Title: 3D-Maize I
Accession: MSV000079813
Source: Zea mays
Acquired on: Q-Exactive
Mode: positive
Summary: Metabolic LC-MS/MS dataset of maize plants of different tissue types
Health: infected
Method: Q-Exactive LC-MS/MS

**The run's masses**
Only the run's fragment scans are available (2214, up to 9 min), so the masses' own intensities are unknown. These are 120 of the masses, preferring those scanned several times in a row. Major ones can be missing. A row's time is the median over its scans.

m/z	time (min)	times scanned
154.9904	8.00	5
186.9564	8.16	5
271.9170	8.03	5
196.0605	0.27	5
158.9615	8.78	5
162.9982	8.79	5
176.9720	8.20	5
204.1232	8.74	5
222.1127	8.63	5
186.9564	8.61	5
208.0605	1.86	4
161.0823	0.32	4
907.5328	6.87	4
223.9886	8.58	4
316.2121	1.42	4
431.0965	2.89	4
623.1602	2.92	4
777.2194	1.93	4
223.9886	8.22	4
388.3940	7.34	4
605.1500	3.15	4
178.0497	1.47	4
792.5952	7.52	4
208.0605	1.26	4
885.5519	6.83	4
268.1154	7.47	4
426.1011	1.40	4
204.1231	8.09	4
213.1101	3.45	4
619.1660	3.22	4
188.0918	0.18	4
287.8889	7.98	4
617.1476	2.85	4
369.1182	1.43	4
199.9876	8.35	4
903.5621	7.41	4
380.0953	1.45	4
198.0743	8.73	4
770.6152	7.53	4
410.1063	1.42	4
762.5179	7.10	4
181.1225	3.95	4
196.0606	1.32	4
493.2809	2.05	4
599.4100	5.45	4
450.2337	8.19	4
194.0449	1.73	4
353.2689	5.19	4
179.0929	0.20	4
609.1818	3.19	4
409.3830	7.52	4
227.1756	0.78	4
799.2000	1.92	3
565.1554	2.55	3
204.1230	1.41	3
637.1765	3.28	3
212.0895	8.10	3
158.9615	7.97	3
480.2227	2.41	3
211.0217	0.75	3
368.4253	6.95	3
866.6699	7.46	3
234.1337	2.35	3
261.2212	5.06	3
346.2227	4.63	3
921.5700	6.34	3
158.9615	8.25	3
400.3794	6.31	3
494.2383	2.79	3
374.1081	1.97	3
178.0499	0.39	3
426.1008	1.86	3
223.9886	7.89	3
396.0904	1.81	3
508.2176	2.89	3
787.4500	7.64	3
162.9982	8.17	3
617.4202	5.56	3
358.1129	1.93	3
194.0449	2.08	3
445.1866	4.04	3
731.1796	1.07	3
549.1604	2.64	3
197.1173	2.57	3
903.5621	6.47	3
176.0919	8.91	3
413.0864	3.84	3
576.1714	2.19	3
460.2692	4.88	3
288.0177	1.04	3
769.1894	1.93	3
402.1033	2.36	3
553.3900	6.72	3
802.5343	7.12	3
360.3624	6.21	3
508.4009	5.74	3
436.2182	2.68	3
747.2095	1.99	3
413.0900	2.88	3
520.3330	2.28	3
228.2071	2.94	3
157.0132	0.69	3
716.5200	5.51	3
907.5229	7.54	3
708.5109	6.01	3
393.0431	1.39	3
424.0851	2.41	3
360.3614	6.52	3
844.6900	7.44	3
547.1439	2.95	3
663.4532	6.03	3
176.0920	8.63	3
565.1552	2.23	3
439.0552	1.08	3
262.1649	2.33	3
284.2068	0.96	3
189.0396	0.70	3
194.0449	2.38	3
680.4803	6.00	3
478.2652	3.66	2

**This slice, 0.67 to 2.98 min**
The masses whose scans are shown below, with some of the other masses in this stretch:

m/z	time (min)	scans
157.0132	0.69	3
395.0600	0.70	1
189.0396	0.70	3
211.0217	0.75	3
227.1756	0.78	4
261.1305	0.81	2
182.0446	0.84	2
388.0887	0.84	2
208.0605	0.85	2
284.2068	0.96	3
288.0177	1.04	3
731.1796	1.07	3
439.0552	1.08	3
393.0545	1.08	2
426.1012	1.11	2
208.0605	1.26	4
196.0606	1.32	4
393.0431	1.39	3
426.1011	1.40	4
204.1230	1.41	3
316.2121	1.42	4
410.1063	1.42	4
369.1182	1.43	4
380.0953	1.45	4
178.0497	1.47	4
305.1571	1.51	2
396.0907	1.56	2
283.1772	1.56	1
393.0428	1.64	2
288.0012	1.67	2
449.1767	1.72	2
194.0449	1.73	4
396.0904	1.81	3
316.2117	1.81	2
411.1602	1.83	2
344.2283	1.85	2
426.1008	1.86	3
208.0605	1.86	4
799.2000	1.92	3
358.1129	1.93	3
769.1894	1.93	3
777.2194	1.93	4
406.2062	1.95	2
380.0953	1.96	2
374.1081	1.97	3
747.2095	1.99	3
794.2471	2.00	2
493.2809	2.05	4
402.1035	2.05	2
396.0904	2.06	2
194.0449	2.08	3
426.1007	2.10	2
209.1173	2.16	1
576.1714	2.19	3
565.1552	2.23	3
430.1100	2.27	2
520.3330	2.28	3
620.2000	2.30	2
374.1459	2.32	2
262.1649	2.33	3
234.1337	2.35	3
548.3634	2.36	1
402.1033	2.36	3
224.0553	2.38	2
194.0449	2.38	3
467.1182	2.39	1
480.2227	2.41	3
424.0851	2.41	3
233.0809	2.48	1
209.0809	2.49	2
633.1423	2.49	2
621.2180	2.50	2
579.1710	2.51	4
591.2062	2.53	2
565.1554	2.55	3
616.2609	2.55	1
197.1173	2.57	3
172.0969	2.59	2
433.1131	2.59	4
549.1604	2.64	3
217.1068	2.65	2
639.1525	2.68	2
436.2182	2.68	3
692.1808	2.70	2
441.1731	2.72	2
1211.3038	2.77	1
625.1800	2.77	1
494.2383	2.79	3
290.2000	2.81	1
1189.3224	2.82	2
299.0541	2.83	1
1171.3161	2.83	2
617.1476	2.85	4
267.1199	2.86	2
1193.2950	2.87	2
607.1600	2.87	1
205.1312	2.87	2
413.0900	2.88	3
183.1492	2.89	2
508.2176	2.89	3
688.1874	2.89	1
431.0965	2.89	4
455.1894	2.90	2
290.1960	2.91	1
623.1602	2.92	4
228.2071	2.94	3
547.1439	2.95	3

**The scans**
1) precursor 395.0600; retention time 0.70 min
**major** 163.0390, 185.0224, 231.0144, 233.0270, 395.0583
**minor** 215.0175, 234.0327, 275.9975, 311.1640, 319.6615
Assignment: Fragment formulas: 233.0270 C6H10NaO8+, 231.0144 C8H7O8+, 185.0224 C9H6NaO3+, 163.0390 C9H7O3+. Best ion formula, uncertain: C15H16NaO11+.
Chance of each structure for C15H16O11 [M+Na]+:
- 2-O-caffeoylglucaric acid, O=C(C=Cc1ccc(O)c(O)c1)OC(C(=O)O)C(O)C(O)C(O)C(=O)O 0.35
- something else 0.65

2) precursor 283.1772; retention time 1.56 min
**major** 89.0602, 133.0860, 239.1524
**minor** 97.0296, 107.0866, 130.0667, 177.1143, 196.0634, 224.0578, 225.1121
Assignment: Likely Hexaethylene glycol, OCCOCCOCCOCCOCCOCCO (C12H26O7, [M+H]+). Likely class: Organooxygen compounds.
Chance of each structure for C12H26O7 [M+H]+:
- Hexaethylene glycol, OCCOCCOCCOCCOCCOCCO 0.81
- something else 0.19

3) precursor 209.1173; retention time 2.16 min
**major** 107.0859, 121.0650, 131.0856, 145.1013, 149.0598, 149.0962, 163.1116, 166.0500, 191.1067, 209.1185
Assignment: Fragments: 191.1067 C12H15O2+, 149.0962 C10H13O+, 149.0598 C9H9O2+, 145.1013 C11H13+, 131.0856 C10H11+, 121.0650 C8H9O+. The ion is C12H17O3+.

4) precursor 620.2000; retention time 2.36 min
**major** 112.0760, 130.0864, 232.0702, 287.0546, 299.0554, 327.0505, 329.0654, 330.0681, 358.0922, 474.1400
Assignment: Peaks explained: 358.0922 C18H16NO7+, 329.0654 C17H13O7+, 130.0864 C6H12NO2+, 112.0760 C6H10NO+. Ion C29H34NO14+, likely [M+H]+ of C29H33NO14; structure open.

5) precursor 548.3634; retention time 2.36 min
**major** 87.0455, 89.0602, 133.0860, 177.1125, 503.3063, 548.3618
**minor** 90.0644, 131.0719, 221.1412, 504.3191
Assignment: Assigned product ions: 503.3063 C22H47O12+, 177.1125 C8H17O4+, 133.0860 C6H13O3+, 89.0602 C4H9O2+. Ion C24H54NO12+, likely [M+NH4]+ of C24H50O12; structure open. Likely class: Organooxygen compounds.
Chance of each structure for C24H50O12 [M+NH4]+:
- CCOCCOCCOCCOCCOCCOCCOCCOCCOCCOCCOCCO (in silico) 0.13
- something else 0.87

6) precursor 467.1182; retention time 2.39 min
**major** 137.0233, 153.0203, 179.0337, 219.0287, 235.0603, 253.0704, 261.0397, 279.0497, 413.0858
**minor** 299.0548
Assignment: Peaks explained: 279.0497 C13H11O7+, 137.0233 C7H5O3+. Ion C21H23O12+, likely [M+H]+ of C21H22O12; structure open.

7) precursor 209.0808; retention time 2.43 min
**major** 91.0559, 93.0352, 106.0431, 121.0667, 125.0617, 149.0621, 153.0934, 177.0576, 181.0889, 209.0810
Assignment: The ion is C11H13O4+. A better scan would help confirm this. Some main peaks are unassigned, so the spectrum may be mixed.

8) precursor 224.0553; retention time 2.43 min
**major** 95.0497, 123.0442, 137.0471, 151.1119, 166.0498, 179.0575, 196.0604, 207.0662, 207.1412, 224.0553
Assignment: Assigned ions: 196.0604 C9H10NO4+, 166.0498 C8H8NO3+, 95.0497 C6H7O+. The ion is C10H10NO5+.

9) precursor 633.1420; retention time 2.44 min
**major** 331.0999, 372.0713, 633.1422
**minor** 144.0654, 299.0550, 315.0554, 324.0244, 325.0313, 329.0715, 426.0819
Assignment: Assigned product ions: 331.0999 C12H20NaO9+, 325.0313 C15H10NaO7+. RUTIN, CC1OC(OCC2OC(Oc3c(-c4ccc(O)c(O)c4)oc4cc(O)cc(O)c4c3=O)C(O)C(O)C2O)C(O)C(O)C1O or a close isomer (C27H30O16, [M+Na]+). Likely class: Flavonoids.
Chance of each structure for C27H30O16 [M+Na]+:
- RUTIN, CC1OC(OCC2OC(Oc3c(-c4ccc(O)c(O)c4)oc4cc(O)cc(O)c4c3=O)C(O)C(O)C2O)C(O)C(O)C1O 0.38
- CC1OC(OCC2OC(Oc3c(-c4ccc(O)cc4)oc4cc(O)c(O)c(O)c4c3=O)C(O)C(O)C2O)C(O)C(O)C1O 0.04
- something else 0.58

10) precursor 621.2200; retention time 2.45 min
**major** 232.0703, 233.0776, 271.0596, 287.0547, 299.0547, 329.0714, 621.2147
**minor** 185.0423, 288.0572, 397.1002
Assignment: Ion C28H38NaO14+, likely [M+Na]+ of C28H38O14; structure open.

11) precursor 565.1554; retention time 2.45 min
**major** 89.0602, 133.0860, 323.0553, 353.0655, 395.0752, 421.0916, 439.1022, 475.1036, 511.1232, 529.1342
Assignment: Peaks explained: 529.1342 C26H25O12+, 511.1232 C26H23O11+, 133.0860 C6H13O3+, 89.0602 C4H9O2+. Ion C26H29O14+, likely [M+H]+ of C26H28O14; structure open. Likely class: Flavonoids.
Chance of each structure for C26H28O14 [M+H]+:
- CC1OC(c2c(O)c(C3OCC(O)C(O)C3O)c3oc(-c4ccc(O)c(O)c4)cc(=O)c3c2O)C(O)C(O)C1O 0.18
- CC1OC(c2c(O)c(C3OCC(O)C(O)C3O)c(O)c3c(=O)cc(-c4ccc(O)c(O)c4)oc23)C(O)C(O)C1O 0.04
- something else 0.78

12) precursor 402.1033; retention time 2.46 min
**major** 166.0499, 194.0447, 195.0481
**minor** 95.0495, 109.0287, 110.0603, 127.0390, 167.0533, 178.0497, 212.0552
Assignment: Peaks explained: 194.0447 C9H8NO4+, 166.0499 C8H8NO3+, 110.0603 C6H8NO+. Ion C16H20NO11+, likely [M+H]+ of C16H19NO11; structure open.

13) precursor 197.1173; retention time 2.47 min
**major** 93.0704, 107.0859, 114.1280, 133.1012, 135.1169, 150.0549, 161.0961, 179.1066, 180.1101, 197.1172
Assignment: Peaks explained: 179.1066 C11H15O2+, 135.1169 C10H15+, 133.1012 C10H13+, 107.0859 C8H11+. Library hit: Loliolide; C11H16O3; [M+H]+; CC1(C)CC(O)CC2(C)OC(=O)C=C12.

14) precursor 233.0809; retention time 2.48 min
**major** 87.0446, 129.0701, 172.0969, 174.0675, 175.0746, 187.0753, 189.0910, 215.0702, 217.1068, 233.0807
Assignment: Fragment formulas: 215.0702 C13H11O3+, 189.0910 C12H13O2+, 187.0753 C12H11O2+, 87.0446 C4H7O2+. The ion is C13H13O4+.

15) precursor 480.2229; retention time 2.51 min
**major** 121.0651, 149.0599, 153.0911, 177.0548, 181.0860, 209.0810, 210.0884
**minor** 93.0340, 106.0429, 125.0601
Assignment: Fragment formulas: 209.0810 C11H13O4+, 181.0860 C10H13O3+, 177.0548 C10H9O3+, 149.0599 C9H9O2+. Ion C24H34NO9+, likely [M+NH4]+ of C24H30O9; structure open.

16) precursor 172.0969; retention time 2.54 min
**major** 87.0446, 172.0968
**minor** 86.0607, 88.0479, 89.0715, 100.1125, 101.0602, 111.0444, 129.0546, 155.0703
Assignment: The ion is C8H14NO3+.

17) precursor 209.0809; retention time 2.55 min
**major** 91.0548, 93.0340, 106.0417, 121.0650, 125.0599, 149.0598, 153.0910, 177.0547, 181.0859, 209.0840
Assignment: Assigned product ions: 177.0547 C10H9O3+, 149.0598 C9H9O2+, 121.0650 C8H9O+. The ion is C11H13O4+.

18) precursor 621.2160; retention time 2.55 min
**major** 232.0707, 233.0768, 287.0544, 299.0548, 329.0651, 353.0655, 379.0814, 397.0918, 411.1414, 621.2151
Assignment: Assigned product ions: 411.1414 C21H24NaO7+, 397.0918 C19H18NaO8+, 353.0655 C17H14NaO7+. Ion C28H38NaO14+, likely [M+Na]+ of C28H38O14; structure open.

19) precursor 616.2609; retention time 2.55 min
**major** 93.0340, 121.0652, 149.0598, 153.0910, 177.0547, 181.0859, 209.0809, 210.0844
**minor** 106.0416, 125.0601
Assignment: Comes out with scan 10, and the two masses fit one molecule, C28H38O14, as [M+Na]+ there and [M+NH4]+ here. Peaks explained: 209.0809 C11H13O4+, 149.0598 C9H9O2+. [M+NH4]+ of C28H38O14; a weak lead is COc1cc(C(O)C(COC2OC(CO)C(O)C(O)C2O)Oc2c(OC)cc(C=CCO)cc2OC)cc(OC)c1O or something close to it.
Chance of each structure for C28H38O14 [M+NH4]+:
- COc1cc(C(O)C(COC2OC(CO)C(O)C(O)C2O)Oc2c(OC)cc(C=CCO)cc2OC)cc(OC)c1O 0.07
- COc1cc(C=CCO)cc(OC)c1OC(CO)C(O)c1cc(OC)c(OC2OC(CO)C(O)C(O)C2O)c(OC)c1 0.04
- COc1cc(C(O)C(COC2C(O)OC(CO)C(O)C2O)Oc2c(OC)cc(C=CCO)cc2OC)cc(OC)c1O 0.03
- something else 0.86

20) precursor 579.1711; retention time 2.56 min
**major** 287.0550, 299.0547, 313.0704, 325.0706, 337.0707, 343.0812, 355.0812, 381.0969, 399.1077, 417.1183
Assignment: Peaks explained: 399.1077 C21H19O8+, 337.0707 C19H13O6+. Ion C27H31O14+, likely [M+H]+ of C27H30O14; structure open. Likely class: Flavonoids.

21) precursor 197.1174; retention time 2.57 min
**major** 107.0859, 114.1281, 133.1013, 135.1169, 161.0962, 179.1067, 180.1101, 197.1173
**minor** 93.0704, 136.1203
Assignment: Neutral losses: H2O (water) to 179.1067. Neutral formula C11H16O3 ([M+H]+); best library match Loliolide, SMILES O1C(=O)C=C2C(C)(C)CC(O)CC12C. No standard was run, so an isomer is possible. Compound class: Organoheterocyclic compounds > Benzofurans.

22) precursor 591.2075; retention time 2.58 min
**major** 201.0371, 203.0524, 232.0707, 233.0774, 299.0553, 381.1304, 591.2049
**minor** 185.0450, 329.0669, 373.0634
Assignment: Assigned product ions: 381.1304 C20H22NaO6+, 329.0669 C17H13O7+, 299.0553 C16H11O6+, 203.0524 C6H12NaO6+, 201.0371 C6H10NaO6+, 185.0450 C8H9O5+. Ion C27H36NaO13+, likely [M+Na]+ of C27H36O13; structure open.
Chance of each structure for C27H36O13 [M+Na]+:
- Guaiacylglycerol beta-sinapyl ether 7-O-glucoside, COc1cc(C(OC2OC(CO)C(O)C(O)C2O)C(CO)Oc2c(OC)cc(C=CCO)cc2OC)ccc1O 0.37
- Citrusin B, COc1cc(C(O)C(CO)Oc2c(OC)cc(C=CCO)cc2OC)ccc1OC1OC(CO)C(O)C(O)C1O 0.08
- COc1cc(C(O)C(COC2OC(CO)C(O)C(O)C2O)Oc2c(OC)cc(CC=CO)cc2OC)ccc1O 0.05
- COc1cc(C=CCO)ccc1OC(CO)C(OC1OC(CO)C(O)C(O)C1O)c1cc(OC)c(O)c(OC)c1 0.03
- something else 0.47

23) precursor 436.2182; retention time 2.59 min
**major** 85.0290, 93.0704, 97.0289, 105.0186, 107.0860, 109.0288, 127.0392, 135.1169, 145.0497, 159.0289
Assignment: Fragment formulas: 135.1169 C10H15+, 107.0860 C8H11+. Ion C19H34NO10+, likely [M+NH4]+ of C19H30O10; structure open.
Chance of each structure for C19H30O10 [M+NH4]+:
- CC(C)C1=CC(OC2OC(COC(=O)CC(=O)O)C(O)C(O)C2O)C(C)(O)CC1 0.11
- CC(C)C1=C(OC2OC(COC(=O)CC(=O)O)C(O)C(O)C2O)CC(C)(O)CC1 0.04
- something else 0.85

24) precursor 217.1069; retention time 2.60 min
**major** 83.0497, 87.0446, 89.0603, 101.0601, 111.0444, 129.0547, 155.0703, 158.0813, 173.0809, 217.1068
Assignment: Assigned ions: 173.0809 C8H13O4+, 155.0703 C8H11O3+. The ion is C10H17O5+. Possibly formed in the source.

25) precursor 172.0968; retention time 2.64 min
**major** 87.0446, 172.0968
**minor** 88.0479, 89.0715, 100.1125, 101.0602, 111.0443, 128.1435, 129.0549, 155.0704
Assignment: Assigned product ions: 155.0704 C8H11O3+, 87.0446 C4H7O2+. The ion is C8H14NO3+.

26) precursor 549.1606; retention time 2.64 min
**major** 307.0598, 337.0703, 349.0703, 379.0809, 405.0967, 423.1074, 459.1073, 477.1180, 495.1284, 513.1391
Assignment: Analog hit: Isoviolanthin | CC1OC(c2c(O)c(C3OC(CO)C(O)C(O)C3O)c3oc(-c4ccc(O)cc4)cc(=O)c3c2O)C(O)C(O)C1O | [M+H]+ | delta -30.0106 | -CH2O. 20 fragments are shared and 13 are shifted. Ion C26H29O13+, neutral C26H28O13. The scaffold is a hypothesis.

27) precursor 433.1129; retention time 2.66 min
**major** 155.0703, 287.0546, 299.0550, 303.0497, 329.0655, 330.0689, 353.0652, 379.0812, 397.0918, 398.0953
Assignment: Peaks explained: 397.0918 C21H17O8+, 379.0812 C21H15O7+, 329.0655 C17H13O7+, 155.0703 C8H11O3+. The ion is C21H21O10+. Likely class: Flavonoids.

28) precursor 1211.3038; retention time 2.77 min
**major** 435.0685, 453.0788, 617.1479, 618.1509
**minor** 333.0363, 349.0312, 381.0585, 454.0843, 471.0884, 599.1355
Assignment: Peaks explained: 381.0585 C18H14NaO8+, 333.0363 C17H10NaO6+. The ion is C54H60NaO30+. Some main peaks are unassigned, so the spectrum may be mixed.

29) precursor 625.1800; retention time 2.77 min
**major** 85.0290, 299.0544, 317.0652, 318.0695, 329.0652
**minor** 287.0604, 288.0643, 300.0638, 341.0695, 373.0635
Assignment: Assigned product ions: 373.0635 C11H17O14+, 329.0652 C17H13O7+, 317.0652 C16H13O7+, 299.0544 C16H11O6+, 287.0604 C8H15O11+, 85.0290 C4H5O2+. The ion is C28H33O16+. Likely class: Flavonoids.

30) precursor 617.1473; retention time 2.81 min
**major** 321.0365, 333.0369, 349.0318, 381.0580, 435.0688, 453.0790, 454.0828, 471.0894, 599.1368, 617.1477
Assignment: Losses from the precursor: H2O to 599.1368, C6H10O4 to 471.0894. Fragment formulas: 599.1368 C27H28NaO14+, 453.0790 C21H18NaO10+, 435.0688 C21H16NaO9+, 381.0580 C18H14NaO8+, 349.0318 C17H10NaO7+, 333.0369 C17H10NaO6+. Likely 2''-O-rhamnosylisoorietin, CC1OC(OC2C(c3c(O)cc4oc(-c5ccc(O)c(O)c5)cc(=O)c4c3O)OC(CO)C(O)C2O)C(O)C(O)C1O or a close isomer (C27H30O15, [M+Na]+).
Chance of each structure for C27H30O15 [M+Na]+:
- 2''-O-rhamnosylisoorietin, CC1OC(OC2C(c3c(O)cc4oc(-c5ccc(O)c(O)c5)cc(=O)c4c3O)OC(CO)C(O)C2O)C(O)C(O)C1O 0.33
- Orientin 2''-O-rhamnoside, CC1OC(OC2C(c3c(O)cc(O)c4c(=O)cc(-c5ccc(O)c(O)c5)oc34)OC(CO)C(O)C2O)C(O)C(O)C1O 0.04
- something else 0.63

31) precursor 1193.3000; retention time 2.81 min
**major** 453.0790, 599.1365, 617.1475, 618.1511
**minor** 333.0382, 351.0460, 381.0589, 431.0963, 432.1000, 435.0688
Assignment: Best ion formula, uncertain: C54H58NaO29+. Another ion of the same compound would help confirm this. Some main peaks are unassigned, so the spectrum may be mixed.

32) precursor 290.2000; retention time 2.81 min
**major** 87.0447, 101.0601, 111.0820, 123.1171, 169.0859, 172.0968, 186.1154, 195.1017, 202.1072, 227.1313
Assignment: By mass alone: 123.1171 C9H15+, 87.0447 C4H7O2+. No formula scored well. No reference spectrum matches.

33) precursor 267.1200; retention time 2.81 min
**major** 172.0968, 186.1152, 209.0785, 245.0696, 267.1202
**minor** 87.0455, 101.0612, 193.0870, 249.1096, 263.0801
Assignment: Losses from the precursor: H2O to 249.1096. Best ion formula, uncertain: C12H20NaO5+. A better scan would help confirm this.

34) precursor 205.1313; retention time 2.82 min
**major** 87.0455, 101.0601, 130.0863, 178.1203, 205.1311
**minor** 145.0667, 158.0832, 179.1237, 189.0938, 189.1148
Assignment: Losses from the precursor: HCN to 178.1203. Best ion formula, uncertain: C10H18N2NaO+.

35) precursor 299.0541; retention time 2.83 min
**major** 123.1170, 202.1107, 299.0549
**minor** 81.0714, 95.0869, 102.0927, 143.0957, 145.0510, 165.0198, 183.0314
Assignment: Best ion formula, uncertain: C16H11O6+. Another ion of the same compound would help confirm this.

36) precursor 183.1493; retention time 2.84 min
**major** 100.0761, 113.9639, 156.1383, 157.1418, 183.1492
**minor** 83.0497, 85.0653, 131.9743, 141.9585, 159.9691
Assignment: Ion C10H19N2O+, likely [M+H]+ of C10H18N2O; structure open.

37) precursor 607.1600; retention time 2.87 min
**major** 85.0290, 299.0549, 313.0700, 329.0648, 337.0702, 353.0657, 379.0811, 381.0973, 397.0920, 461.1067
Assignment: By mass alone: 85.0290 C4H5O2+. Tentative formulas, best first: C27H31N2O12S+, score 0.23. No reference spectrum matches.

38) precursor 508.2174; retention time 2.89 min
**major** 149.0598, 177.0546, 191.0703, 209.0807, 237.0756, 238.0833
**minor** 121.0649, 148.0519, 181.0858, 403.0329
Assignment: Peaks explained: 237.0756 C12H13O5+, 209.0807 C11H13O4+, 191.0703 C11H11O3+, 177.0546 C10H9O3+, 149.0598 C9H9O2+, 121.0649 C8H9O+. Ion C25H34NO10+, likely [M+NH4]+ of C25H30O10; structure open.

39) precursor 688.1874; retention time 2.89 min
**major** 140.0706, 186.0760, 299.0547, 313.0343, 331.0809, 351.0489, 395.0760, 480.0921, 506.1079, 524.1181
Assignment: Tentative formulas, best first: C32H34NO16+, score 0.80. If C32H34NO16+: fragment formulas: 524.1181 C26H22NO11+, 480.0921 C24H18NO10+, 395.0760 C21H15O8+, 331.0809 C17H15O7+, 299.0547 C16H11O6+, 186.0760 C8H12NO4+. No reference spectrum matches.

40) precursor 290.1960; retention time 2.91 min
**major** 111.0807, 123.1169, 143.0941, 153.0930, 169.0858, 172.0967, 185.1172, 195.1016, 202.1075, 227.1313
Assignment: Best ion formula, uncertain: C14H28NO5+. A better scan would help confirm this.

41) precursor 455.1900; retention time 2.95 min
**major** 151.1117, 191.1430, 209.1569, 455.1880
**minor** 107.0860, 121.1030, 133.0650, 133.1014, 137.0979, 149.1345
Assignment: Tentatively 1,4,7,14,17,20-hexaoxacyclohexacosane-8,13,21,26-tetrone, O=C1CCCCC(=O)OCCOCCOC(=O)CCCCC(=O)OCCOCCO1 (C20H32O10, [M+Na]+). Another ion of the same compound would help confirm this.

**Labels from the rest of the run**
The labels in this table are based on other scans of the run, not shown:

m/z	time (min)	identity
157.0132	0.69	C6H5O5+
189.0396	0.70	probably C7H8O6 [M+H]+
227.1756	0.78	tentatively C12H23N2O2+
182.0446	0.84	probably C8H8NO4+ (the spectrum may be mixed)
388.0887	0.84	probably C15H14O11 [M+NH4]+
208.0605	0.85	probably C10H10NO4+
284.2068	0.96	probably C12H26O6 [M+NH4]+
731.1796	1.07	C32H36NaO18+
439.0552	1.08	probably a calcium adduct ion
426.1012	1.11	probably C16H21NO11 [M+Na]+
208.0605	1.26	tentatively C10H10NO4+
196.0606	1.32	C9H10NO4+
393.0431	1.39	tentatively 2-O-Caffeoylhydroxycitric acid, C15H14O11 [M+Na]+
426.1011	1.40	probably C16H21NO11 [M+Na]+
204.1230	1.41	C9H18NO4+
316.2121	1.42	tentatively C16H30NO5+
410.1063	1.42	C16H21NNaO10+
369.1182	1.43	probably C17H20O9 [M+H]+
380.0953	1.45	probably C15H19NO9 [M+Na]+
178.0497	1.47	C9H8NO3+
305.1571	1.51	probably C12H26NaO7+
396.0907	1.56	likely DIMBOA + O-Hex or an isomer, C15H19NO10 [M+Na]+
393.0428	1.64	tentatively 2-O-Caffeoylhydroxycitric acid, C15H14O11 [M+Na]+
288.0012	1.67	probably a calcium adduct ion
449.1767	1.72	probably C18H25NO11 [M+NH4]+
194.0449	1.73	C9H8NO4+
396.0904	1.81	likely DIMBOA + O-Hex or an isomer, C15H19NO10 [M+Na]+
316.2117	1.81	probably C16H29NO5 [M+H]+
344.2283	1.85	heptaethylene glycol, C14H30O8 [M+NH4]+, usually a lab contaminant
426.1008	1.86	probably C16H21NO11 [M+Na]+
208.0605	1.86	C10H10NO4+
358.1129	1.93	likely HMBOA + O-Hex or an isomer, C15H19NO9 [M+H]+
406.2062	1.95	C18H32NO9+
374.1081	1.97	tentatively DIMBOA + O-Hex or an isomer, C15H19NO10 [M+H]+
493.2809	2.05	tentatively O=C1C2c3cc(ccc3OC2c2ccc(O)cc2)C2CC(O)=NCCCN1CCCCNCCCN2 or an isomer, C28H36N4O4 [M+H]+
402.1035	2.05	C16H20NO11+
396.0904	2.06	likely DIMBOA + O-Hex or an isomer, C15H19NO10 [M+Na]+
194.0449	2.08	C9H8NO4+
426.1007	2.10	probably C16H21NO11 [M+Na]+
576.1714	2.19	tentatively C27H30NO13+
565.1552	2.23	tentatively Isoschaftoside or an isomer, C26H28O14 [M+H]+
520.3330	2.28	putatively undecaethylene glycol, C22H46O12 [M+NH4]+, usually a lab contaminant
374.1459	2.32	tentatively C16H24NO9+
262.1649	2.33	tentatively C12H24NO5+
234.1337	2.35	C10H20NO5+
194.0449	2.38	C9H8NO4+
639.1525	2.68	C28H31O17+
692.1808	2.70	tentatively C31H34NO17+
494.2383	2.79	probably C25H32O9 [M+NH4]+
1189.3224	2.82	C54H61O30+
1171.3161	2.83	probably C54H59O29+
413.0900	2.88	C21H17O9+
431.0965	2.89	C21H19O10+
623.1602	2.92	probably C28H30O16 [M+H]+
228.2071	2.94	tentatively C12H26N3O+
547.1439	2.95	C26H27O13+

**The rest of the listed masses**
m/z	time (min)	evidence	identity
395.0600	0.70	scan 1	tentatively C15H16NaO11+
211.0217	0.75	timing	probably [M+Na]+ of the molecule that gives 189.0396 (C7H8O6)
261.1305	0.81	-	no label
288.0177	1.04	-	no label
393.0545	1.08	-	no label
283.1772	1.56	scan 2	likely Hexaethylene glycol, C12H26O7 [M+H]+, usually a lab contaminant
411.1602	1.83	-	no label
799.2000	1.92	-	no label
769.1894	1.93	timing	probably [2M+Na]+ of the molecule that gives 374.1081 (tentatively DIMBOA + O-Hex or an isomer)
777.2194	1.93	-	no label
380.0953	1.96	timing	probably [M+Na]+ of the molecule that gives 358.1129 (likely HMBOA + O-Hex or an isomer)
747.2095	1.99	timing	probably [2M+H]+ of the molecule that gives 374.1081 (tentatively DIMBOA + O-Hex or an isomer)
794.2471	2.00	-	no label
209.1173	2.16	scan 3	C12H17O3+
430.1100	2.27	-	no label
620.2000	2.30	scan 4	probably C29H33NO14 [M+H]+
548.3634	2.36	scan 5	probably C24H50O12 [M+NH4]+
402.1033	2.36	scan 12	probably C16H19NO11 [M+H]+
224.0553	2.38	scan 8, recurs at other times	C10H10NO5+ (perhaps background, or a peak's tail)
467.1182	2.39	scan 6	probably C21H22O12 [M+H]+
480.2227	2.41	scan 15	probably C24H30O9 [M+NH4]+
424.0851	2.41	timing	probably [M+Na]+ of the molecule that gives 402.1033 (C16H19NO11)
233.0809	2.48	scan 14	C13H13O4+
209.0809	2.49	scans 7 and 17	probably C11H13O4+ (the spectrum may be mixed)
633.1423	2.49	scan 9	RUTIN or an isomer, C27H30O16 [M+Na]+
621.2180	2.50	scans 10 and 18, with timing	probably [M+Na]+ of the molecule that gives 616.2609 (C28H38O14)
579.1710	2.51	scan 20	probably C27H30O14 [M+H]+
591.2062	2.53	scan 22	probably C27H36O13 [M+Na]+
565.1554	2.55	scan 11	probably C26H28O14 [M+H]+
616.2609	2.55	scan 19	tentatively COc1cc(C(O)C(COC2OC(CO)C(O)C(O)C2O)Oc2c(OC)cc(C=CCO)cc2OC)cc(OC)c1O or an isomer, C28H38O14 [M+NH4]+
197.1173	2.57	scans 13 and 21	putatively Loliolide, C11H16O3 [M+H]+
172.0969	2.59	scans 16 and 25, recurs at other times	C8H14NO3+ (perhaps background, or a peak's tail)
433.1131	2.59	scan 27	C21H21O10+
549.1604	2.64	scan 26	probably C26H28O13 [M+H]+
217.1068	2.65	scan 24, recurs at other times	C10H17O5+ (perhaps background, or a peak's tail)
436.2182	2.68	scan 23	probably C19H30O10 [M+NH4]+
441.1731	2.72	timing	probably [M+Na]+ of the molecule that gives 436.2182 (C19H30O10)
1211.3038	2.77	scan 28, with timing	probably [2M+Na]+ of the molecule that gives 617.1476 (likely 2''-O-rhamnosylisoorietin or an isomer)
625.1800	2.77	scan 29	C28H33O16+
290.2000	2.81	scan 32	no label
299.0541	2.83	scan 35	tentatively C16H11O6+
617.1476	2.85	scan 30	likely 2''-O-rhamnosylisoorietin or an isomer, C27H30O15 [M+Na]+
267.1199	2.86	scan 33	tentatively C12H20NaO5+
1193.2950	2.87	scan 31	tentatively C54H58NaO29+ (the spectrum may be mixed)
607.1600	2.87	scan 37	no label
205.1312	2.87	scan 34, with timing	probably [M+Na]+ of the molecule that gives 183.1492 (C10H18N2O)
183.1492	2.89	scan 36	probably C10H18N2O [M+H]+
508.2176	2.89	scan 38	probably C25H30O10 [M+NH4]+
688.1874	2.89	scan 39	no label
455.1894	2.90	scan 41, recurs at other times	tentatively 1,4,7,14,17,20-hexaoxacyclohexacosane-8,13,21,26-tetrone, C20H32O10 [M+Na]+, usually a lab contaminant (perhaps background, or a peak's tail)
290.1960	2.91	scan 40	tentatively C14H28NO5+

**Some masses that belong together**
- At 0.70 min, 2 masses probably come from one molecule, C7H8O6: 189.0396 [M+H]+ and 211.0217 [M+Na]+.
- At 1.93 min, 2 masses probably come from one molecule, likely HMBOA + O-Hex or an isomer (C15H19NO9): 358.1129 [M+H]+ and 380.0953 [M+Na]+.
- At 1.97 min, 3 masses probably come from one molecule, tentatively DIMBOA + O-Hex or an isomer (C15H19NO10): 374.1081 [M+H]+, 747.2095 [2M+H]+ and 769.1894 [2M+Na]+.
- At 2.36 min, 2 masses probably come from one molecule, C16H19NO11: 402.1033 [M+H]+ and 424.0851 [M+Na]+.
- At 2.55 min, 2 masses probably come from one molecule, tentatively COc1cc(C(O)C(COC2OC(CO)C(O)C(O)C2O)Oc2c(OC)cc(C=CCO)cc2OC)cc(OC)c1O or an isomer (C28H38O14): 616.2609 [M+NH4]+ and 621.2180 [M+Na]+.
- At 2.68 min, 2 masses probably come from one molecule, C19H30O10: 436.2182 [M+NH4]+ and 441.1731 [M+Na]+.
- At 2.85 min, 2 masses probably come from one molecule, likely 2''-O-rhamnosylisoorietin or an isomer (C27H30O15): 617.1476 [M+Na]+ and 1211.3038 [2M+Na]+.
- At 2.89 min, 2 masses probably come from one molecule, C10H18N2O: 183.1492 [M+H]+ and 205.1312 [M+Na]+.